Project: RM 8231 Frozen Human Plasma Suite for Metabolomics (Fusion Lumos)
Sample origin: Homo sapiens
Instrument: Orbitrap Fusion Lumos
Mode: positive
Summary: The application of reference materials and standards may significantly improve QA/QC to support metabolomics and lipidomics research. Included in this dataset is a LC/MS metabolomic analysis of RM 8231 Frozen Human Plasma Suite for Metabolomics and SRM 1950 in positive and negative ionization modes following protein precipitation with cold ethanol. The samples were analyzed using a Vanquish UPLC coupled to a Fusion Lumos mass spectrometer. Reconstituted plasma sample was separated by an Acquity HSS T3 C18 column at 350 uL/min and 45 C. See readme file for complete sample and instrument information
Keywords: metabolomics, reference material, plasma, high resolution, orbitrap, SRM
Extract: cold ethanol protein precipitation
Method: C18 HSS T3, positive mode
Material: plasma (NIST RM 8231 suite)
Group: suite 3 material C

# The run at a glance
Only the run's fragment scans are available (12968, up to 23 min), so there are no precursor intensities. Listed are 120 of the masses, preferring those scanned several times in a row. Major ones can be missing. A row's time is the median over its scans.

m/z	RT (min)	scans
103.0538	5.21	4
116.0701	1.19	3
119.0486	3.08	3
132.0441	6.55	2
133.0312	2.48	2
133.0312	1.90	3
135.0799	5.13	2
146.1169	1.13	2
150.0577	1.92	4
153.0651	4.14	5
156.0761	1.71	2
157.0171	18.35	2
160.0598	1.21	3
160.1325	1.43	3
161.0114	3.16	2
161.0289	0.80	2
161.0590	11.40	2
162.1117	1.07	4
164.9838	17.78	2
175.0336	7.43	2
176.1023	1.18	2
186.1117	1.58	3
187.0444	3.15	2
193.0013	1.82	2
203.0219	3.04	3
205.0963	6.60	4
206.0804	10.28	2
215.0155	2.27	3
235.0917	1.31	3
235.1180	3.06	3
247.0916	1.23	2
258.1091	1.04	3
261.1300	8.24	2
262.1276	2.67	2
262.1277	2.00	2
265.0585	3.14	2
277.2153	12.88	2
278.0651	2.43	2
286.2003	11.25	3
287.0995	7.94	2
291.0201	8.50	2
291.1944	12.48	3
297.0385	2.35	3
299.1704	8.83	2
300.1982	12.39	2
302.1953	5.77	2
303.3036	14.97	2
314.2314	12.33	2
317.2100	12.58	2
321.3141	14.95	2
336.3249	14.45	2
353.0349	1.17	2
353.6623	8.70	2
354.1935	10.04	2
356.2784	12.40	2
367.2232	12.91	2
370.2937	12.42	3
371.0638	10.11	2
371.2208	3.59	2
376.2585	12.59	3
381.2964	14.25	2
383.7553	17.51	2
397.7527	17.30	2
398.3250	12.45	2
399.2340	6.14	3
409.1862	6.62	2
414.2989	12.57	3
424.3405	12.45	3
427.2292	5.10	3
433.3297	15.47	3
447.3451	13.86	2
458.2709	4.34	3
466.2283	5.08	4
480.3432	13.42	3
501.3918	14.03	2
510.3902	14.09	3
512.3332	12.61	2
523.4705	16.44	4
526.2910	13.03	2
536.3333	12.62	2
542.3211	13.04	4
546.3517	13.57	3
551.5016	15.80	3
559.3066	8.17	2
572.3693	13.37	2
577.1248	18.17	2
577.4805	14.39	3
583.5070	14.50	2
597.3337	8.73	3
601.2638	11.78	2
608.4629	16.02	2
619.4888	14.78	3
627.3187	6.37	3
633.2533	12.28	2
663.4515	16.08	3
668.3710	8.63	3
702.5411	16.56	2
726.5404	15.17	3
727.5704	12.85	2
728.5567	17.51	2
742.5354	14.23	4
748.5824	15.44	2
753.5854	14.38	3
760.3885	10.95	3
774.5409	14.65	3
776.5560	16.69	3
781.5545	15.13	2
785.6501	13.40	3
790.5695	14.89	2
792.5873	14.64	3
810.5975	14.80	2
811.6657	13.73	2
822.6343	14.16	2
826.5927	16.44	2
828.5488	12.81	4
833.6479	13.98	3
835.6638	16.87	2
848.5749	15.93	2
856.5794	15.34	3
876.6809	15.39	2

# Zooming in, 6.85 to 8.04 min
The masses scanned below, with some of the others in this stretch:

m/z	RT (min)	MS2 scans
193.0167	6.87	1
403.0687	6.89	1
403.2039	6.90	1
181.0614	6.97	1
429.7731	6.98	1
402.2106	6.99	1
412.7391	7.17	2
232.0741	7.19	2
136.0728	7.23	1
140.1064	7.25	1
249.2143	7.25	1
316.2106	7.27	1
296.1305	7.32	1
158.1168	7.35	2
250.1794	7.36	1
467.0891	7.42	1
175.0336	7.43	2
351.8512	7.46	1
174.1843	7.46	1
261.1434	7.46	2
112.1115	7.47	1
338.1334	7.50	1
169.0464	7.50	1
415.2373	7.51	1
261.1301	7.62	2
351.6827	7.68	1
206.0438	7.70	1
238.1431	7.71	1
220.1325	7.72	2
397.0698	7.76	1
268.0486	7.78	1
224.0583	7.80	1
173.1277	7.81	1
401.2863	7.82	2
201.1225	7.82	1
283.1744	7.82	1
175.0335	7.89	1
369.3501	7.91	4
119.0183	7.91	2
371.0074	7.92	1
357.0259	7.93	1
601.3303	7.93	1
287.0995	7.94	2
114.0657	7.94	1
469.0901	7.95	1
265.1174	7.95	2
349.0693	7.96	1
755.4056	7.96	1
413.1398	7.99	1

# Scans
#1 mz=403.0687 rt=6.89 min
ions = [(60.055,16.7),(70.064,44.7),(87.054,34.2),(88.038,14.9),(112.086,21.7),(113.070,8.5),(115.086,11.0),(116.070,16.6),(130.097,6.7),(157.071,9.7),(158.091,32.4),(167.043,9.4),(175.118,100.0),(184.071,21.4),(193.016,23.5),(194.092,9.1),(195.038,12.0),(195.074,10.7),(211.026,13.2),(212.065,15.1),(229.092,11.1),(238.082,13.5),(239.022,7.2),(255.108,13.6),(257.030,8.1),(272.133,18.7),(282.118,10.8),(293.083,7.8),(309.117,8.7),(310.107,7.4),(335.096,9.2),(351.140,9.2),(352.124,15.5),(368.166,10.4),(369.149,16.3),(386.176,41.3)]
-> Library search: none. Formula: undetermined. Low-mass fragments fit 158.091 C6H12N3O2+, 130.097 C5H12N3O+, 116.070 C5H10NO2+, 115.086 C5H11N2O+, 113.070 C5H9N2O+, 112.086 C5H10N3+, 88.038 C3H6NO2+, 87.054 C3H7N2O+, 70.064 C4H8N+. Often a marker: 70.064 (proline immonium); isomers are possible.

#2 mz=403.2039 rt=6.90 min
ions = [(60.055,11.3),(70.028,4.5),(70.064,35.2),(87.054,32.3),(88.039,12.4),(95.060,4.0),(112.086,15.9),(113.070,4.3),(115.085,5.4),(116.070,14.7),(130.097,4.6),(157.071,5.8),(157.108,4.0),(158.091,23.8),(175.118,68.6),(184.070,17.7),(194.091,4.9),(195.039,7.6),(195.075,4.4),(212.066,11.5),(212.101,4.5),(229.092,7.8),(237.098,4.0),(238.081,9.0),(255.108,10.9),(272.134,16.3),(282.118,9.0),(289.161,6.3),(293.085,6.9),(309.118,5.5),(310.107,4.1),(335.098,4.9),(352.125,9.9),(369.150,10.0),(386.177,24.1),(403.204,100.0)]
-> Likely formula C14H26N8O6 ([M+H]+, ion C14H27N8O6+). Likely class: Polypeptides.
Structure candidates for C14H26N8O6 [M+H]+, most likely first:
- Asn-Asn-Arg, NC(=O)CC(N)C(=O)NC(CC(N)=O)C(=O)NC(CCCN=C(N)N)C(=O)O 46%
- other 54%
Peak assignments:
- 403.204 precursor
- 289.161 C10H21N6O4+ (C4H6N2O2 lost)
- 282.118 C11H16N5O4+ (C3H11N3O2 lost)
- 272.134 C10H18N5O4+ (C4H9N3O2 lost)
- 238.081 C10H12N3O4+ (C4H15N5O2 lost)
- 229.092 C8H13N4O4+ (C6H14N4O2 lost)
- 212.101 C9H14N3O3+ (C5H13N5O3 lost)
- 195.075 C9H11N2O3+
- 195.039 C8H7N2O4+
- 194.091 C9H12N3O2+
- 184.070 C7H10N3O3+
- 175.118 C6H15N4O2+
- 158.091 C6H12N3O2+
- 157.071 C5H9N4O2+
- 130.097 C5H12N3O+
- 116.070 C5H10NO2+
- 115.085 C5H11N2O+
- 113.070 C5H9N2O+
- 112.086 C5H10N3+
- 95.060 C5H7N2+
- 88.039 C3H6NO2+
- 87.054 C3H7N2O+
- 70.064 C4H8N+
- 70.028 C3H4NO+

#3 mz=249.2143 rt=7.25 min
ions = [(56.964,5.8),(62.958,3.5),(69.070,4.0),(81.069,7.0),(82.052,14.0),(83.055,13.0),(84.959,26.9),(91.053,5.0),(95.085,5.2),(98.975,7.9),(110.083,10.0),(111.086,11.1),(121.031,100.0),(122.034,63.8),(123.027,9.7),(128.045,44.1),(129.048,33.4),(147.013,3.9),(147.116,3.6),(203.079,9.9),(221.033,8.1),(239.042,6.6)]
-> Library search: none. Formula: undetermined.

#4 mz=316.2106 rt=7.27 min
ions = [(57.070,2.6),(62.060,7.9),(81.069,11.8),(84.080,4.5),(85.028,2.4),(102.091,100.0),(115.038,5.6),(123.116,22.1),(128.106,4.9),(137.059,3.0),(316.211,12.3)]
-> Likely formula C16H29NO5 ([M+H]+, ion C16H30NO5+). Likely class: Fatty Acyls.
Structure candidates for C16H29NO5 [M+H]+, most likely first:
- COC(=O)CCC(=O)OCCN1C(C)(C)CC(O)CC1(C)C 11%
- CC1(C)CC(OC(=O)CCCC(=O)O)CC(C)(C)N1CCO (in silico) 3%
- COC(=O)CCC(=O)OC1CC(C)(C)N(CCO)C(C)(C)C1 (in silico) 3%
- other 83%
Peak assignments:
- 316.211 precursor
- 128.106 C7H14NO+ (C9H16O4 lost)
- 123.116 C9H15+ (C7H15NO5 lost)
- 115.038 C5H7O3+
- 102.091 C5H12NO+
- 84.080 C5H10N+
- 81.069 C6H9+
- 62.060 C2H8NO+

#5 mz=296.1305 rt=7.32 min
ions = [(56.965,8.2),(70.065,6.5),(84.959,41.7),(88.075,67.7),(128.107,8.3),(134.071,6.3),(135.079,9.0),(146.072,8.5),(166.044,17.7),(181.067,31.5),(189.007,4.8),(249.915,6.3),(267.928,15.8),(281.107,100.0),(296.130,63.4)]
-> Likely formula C15H21NO3S ([M+H]+, ion C15H22NO3S+). Likely class: Benzene and substituted derivatives.
Structure candidates for C15H21NO3S [M+H]+, most likely first:
- CS(=O)c1ccc(C(=O)C(C)(C)N2CCOCC2)cc1 (in silico) 17%
- other 83%
Peak assignments:
- 296.130 precursor
- 281.107 C14H19NO3S+•
- 181.067 C10H13OS+ (C5H9NO2 lost)
- 166.044 C9H10OS+•
- 135.079 C9H11O+ (C6H11NO2S lost)
- 128.107 C7H14NO+ (C8H8O2S lost)
- 88.075 C4H10NO+
- 70.065 C4H8N+

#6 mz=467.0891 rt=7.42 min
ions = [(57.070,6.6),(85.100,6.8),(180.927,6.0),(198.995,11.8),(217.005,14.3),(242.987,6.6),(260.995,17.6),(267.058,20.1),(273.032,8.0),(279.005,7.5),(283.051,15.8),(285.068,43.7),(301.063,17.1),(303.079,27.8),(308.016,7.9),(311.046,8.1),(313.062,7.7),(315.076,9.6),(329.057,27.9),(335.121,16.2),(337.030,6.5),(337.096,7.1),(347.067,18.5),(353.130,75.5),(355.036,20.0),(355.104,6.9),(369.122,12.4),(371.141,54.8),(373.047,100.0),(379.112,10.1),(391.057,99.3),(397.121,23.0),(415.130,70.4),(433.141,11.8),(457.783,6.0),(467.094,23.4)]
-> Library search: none. Formula: undetermined. Low-mass fragments fit 85.100 C6H13+, 57.070 C4H9+.

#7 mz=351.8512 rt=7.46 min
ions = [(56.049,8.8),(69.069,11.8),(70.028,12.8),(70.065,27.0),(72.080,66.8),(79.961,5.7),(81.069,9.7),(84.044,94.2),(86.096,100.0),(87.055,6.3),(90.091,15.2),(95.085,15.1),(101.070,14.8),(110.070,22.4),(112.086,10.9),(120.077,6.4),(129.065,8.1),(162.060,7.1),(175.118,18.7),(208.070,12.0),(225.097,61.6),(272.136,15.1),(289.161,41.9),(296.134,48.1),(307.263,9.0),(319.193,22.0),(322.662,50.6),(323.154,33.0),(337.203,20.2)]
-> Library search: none. Formula: undetermined. Low-mass fragments fit 129.065 C5H9N2O2+, 112.086 C5H10N3+, 110.070 C5H8N3+, 101.070 C4H9N2O+, 95.085 C7H11+, 90.091 C4H12NO+, 87.055 C3H7N2O+, 86.096 C5H12N+, 84.044 C4H6NO+, 81.069 C6H9+, 72.080 C4H10N+, 70.065 C4H8N+, 70.028 C3H4NO+, 69.069 C5H9+, 56.049 C3H6N+. Often a marker: 110.070 (histidine immonium), 86.096 (leucine or isoleucine immonium), 84.044 (glutamate or glutamine fragment); isomers are possible.

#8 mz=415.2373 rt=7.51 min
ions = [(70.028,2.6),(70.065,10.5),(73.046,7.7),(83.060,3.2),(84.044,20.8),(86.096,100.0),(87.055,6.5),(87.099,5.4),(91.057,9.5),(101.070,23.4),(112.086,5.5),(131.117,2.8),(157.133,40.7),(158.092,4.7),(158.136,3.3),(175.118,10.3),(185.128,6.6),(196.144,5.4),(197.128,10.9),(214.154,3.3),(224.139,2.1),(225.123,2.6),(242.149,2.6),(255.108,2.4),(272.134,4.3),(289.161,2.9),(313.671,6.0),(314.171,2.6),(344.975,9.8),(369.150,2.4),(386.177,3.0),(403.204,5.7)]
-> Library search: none. Ranked ion formulas (unconfirmed): C27H31N2O2+ 0.11. Low-mass fragments fit 157.133 C8H17N2O+, 112.086 C5H10N3+, 101.070 C4H9N2O+, 87.055 C3H7N2O+, 86.096 C5H12N+, 84.044 C4H6NO+, 70.065 C4H8N+. Often a marker: 84.044 (glutamate or glutamine fragment); isomers are possible.

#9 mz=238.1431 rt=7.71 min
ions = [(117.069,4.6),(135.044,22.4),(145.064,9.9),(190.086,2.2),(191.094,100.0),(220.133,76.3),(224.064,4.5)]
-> Likely formula C13H19NO3 ([M+H]+, ion C13H20NO3+). Likely class: Benzodioxoles.
Structure candidates for C13H19NO3 [M+H]+, most likely first:
- 1-(1,3-benzodioxol-5-yl)-2-(ethylamino)butan-1-ol, CCNC(CC)C(O)c1ccc2c(c1)OCO2 (in silico) 17%
- other 83%
Peak assignments:
- 220.133 C13H18NO2+ (H2O lost)
- 191.094 C11H13NO2+•
- 145.064 C10H9O+
- 135.044 C8H7O2+ (C5H13NO lost)
- 117.069 C9H9+ (C4H11NO3 lost)

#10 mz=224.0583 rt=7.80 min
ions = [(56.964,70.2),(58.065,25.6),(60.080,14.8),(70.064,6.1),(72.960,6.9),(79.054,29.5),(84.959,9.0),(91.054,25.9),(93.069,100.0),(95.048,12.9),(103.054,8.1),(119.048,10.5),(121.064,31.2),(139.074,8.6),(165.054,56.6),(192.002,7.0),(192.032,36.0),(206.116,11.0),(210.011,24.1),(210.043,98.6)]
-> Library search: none. Formula: undetermined. Mass differences fit CH4O to 192.032. Low-mass fragments fit 121.064 C8H9O+, 103.054 C8H7+, 95.048 C6H7O+, 93.069 C7H9+, 91.054 C7H7+, 79.054 C6H7+, 70.064 C4H8N+, 60.080 C3H10N+, 58.065 C3H8N+. Often a marker: 91.054 (benzyl or tropylium); isomers are possible.

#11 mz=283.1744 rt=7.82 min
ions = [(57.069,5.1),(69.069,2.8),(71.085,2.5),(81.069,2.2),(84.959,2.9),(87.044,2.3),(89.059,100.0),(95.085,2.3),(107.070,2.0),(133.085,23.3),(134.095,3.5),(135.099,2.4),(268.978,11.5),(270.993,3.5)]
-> C12H26O7, seen as [M+H]+; assigned to Hexaethylene glycol, OCCOCCOCCOCCOCCOCCO. Likely class: Organooxygen compounds.
Structure candidates for C12H26O7 [M+H]+, most likely first:
- Hexaethylene glycol, OCCOCCOCCOCCOCCOCCO 91%
- other 9%
Peak assignments:
- 133.085 C6H13O3+ (piece *CCOCCOCCO)
- 89.059 C4H9O2+ (piece *CCOCCO)
- 57.069 C4H9+

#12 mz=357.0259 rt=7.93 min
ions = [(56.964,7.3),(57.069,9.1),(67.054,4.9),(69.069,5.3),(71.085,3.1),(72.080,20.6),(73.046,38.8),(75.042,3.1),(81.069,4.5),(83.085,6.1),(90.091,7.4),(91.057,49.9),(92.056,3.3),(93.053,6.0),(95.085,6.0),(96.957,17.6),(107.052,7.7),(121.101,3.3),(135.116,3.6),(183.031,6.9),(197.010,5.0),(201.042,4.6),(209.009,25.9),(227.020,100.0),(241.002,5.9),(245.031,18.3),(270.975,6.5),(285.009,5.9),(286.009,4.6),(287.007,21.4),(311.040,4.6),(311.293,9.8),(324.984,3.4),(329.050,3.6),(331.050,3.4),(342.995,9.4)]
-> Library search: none. Formula: undetermined. Low-mass fragments fit 95.085 C7H11+, 90.091 C4H12NO+, 83.085 C6H11+, 72.080 C4H10N+, 69.069 C5H9+, 57.069 C4H9+.

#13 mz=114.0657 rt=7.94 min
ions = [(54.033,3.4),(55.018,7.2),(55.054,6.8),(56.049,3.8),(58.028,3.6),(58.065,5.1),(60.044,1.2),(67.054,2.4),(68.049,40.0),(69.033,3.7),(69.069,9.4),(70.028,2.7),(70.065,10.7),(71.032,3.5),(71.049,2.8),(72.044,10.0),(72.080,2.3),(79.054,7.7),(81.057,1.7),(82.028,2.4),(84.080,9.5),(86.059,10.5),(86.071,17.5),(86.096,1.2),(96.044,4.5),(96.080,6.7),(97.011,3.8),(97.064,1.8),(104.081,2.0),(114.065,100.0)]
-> Likely formula C4H7N3O ([M+H]+, ion C4H8N3O+).

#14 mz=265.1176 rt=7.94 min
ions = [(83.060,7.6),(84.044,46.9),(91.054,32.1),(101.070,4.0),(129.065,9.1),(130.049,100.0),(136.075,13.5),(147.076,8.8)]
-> Level 2: Phenylacetylglutamine | C13H16N2O4 | [M+H]+ | N=C(O)CCC(N=C(O)Cc1ccccc1)C(=O)O. Belongs to Carboxylic acids and derivatives.
Peak assignments:
- 147.076 C5H11N2O3+ (C8H6O lost)
- 136.075 C8H10NO+ (piece *N=C(O)Cc1ccccc1)
- 130.049 C5H8NO3+ (piece *C(CCC(=N)O)C(=O)O)
- 129.065 C5H9N2O2+ (C8H8O2 lost)
- 101.070 C4H9N2O+ (C9H8O3 lost)
- 91.054 C7H7+ benzyl/tropylium
- 84.044 C4H6NO+ (C9H11NO3 lost)
- 83.060 C4H7N2+ (C9H10O4 lost)

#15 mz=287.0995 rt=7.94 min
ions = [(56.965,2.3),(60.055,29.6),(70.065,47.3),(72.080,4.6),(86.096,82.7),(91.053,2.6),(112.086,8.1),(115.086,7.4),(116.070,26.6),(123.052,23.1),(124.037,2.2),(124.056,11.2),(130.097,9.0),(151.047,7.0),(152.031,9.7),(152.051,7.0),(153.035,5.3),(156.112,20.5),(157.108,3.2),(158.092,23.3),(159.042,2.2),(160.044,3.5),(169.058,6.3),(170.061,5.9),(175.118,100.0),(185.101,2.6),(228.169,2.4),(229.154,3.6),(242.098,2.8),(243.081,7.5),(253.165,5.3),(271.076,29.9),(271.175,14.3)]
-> Comes out with scan 14, and the two masses fit one molecule, C13H16N2O4, as [M+H]+ there and [M+Na]+ here. The ion is then C13H16N2NaO4+.

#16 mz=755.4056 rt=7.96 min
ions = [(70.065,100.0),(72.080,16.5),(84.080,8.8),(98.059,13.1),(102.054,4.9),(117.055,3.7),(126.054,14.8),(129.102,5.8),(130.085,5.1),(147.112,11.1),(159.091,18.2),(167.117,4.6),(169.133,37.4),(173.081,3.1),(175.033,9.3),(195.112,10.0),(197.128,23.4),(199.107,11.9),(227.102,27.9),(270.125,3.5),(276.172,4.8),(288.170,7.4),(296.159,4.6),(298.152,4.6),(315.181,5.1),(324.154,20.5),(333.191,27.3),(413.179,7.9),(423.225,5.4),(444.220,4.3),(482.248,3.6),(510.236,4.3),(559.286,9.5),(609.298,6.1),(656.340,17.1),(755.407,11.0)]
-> Likely formula C37H54N8O9 ([M+H]+, ion C37H55N8O9+). Likely class: Polypeptides.
Peak assignments:
- 755.407 precursor
- 656.340 C35H44N8O5+•
- 609.298 C31H41N6O7+ (C6H14N2O2 lost)
- 423.225 C25H31N2O4+
- 333.191 C19H27NO4+•
- 298.152 C17H20N3O2+
- 199.107 C9H15N2O3+
- 197.128 C10H17N2O2+
- 195.112 C10H15N2O2+
- 169.133 C9H17N2O+
- 167.117 C9H15N2O+
- 159.091 C10H11N2+
- 147.112 C6H15N2O2+
- 130.085 C6H12NO2+
- 129.102 C6H13N2O+
- 126.054 C6H8NO2+
- 102.054 C4H8NO2+
- 98.059 C5H8NO+
- 84.080 C5H10N+
- 72.080 C4H10N+
- 70.065 C4H8N+

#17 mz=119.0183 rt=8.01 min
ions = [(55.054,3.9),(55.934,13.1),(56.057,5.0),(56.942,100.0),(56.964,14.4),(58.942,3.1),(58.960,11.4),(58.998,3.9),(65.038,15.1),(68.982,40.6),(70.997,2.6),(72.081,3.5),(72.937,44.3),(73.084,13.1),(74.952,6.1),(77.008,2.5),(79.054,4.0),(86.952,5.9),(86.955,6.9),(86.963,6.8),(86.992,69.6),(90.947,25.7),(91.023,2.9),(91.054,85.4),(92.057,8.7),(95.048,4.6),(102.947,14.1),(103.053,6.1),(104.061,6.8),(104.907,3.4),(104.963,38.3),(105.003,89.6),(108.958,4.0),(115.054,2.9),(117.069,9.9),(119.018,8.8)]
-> Likely inorganic or metal-containing ion.

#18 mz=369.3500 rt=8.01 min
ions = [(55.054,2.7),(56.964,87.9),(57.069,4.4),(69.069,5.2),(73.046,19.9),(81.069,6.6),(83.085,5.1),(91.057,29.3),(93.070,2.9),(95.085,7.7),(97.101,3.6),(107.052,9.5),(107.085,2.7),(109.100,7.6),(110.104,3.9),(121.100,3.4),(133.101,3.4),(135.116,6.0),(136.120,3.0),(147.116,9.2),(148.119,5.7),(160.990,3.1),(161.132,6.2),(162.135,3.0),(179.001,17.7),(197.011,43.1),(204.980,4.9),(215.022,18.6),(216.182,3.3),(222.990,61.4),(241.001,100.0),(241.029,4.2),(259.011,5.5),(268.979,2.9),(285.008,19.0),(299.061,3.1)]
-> Composition C27H45+; not identified further. A better scan would help confirm this. Much of the strong signal is not assigned to this ion.

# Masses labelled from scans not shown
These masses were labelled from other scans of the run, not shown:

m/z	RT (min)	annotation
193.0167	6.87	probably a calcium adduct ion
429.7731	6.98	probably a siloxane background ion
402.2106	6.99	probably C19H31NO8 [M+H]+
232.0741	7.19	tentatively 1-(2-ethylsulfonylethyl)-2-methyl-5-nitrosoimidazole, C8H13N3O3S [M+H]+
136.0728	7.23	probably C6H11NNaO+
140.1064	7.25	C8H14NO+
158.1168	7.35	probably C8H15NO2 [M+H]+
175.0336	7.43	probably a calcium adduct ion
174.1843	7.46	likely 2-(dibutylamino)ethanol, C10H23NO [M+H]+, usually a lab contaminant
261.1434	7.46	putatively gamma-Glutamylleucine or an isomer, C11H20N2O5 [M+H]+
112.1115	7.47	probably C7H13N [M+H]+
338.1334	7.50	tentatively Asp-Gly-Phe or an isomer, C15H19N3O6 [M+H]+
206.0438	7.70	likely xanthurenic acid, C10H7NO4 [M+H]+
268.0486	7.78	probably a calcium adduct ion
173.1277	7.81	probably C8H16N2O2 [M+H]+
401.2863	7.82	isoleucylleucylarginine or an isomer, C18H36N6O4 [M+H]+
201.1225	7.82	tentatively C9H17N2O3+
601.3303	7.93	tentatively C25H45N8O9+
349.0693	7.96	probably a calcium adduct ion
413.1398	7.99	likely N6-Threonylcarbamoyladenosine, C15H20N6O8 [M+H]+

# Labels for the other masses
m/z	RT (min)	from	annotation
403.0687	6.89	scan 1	unassigned
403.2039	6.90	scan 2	probably C14H26N8O6 [M+H]+
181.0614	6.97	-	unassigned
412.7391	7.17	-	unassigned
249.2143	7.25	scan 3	unassigned
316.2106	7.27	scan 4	probably C16H29NO5 [M+H]+
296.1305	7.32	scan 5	probably C15H21NO3S [M+H]+
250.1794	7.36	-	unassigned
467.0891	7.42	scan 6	unassigned
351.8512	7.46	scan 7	unassigned
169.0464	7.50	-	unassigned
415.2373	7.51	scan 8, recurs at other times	unassigned (perhaps background, or a peak's tail)
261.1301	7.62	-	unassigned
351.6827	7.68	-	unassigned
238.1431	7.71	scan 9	probably C13H19NO3 [M+H]+
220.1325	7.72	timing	probably [M+H-H2O]+ of the molecule that gives 238.1431 (C13H19NO3)
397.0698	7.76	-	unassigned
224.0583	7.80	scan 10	unassigned
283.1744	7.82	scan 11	Hexaethylene glycol, C12H26O7 [M+H]+, usually a lab contaminant
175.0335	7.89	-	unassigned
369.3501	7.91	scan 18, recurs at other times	probably C27H45+ (the spectrum may be mixed) (perhaps background, or a peak's tail)
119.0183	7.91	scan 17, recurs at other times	probably an inorganic or metal-containing ion (perhaps background, or a peak's tail)
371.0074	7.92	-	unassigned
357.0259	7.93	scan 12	unassigned
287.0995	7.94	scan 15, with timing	probably [M+Na]+ of the molecule that gives 265.1174 (putatively Phenylacetylglutamine)
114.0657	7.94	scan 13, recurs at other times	probably C4H7N3O [M+H]+ (perhaps background, or a peak's tail)
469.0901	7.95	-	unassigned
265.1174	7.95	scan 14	putatively Phenylacetylglutamine, C13H16N2O4 [M+H]+
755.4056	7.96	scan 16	probably C37H54N8O9 [M+H]+

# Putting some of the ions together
- At 7.71 min, 2 masses probably come from one molecule, C13H19NO3: 238.1431 [M+H]+ and 220.1325 [M+H-H2O]+.
- At 7.95 min, 2 masses probably come from one molecule, putatively Phenylacetylglutamine (C13H16N2O4): 265.1174 [M+H]+ and 287.0995 [M+Na]+.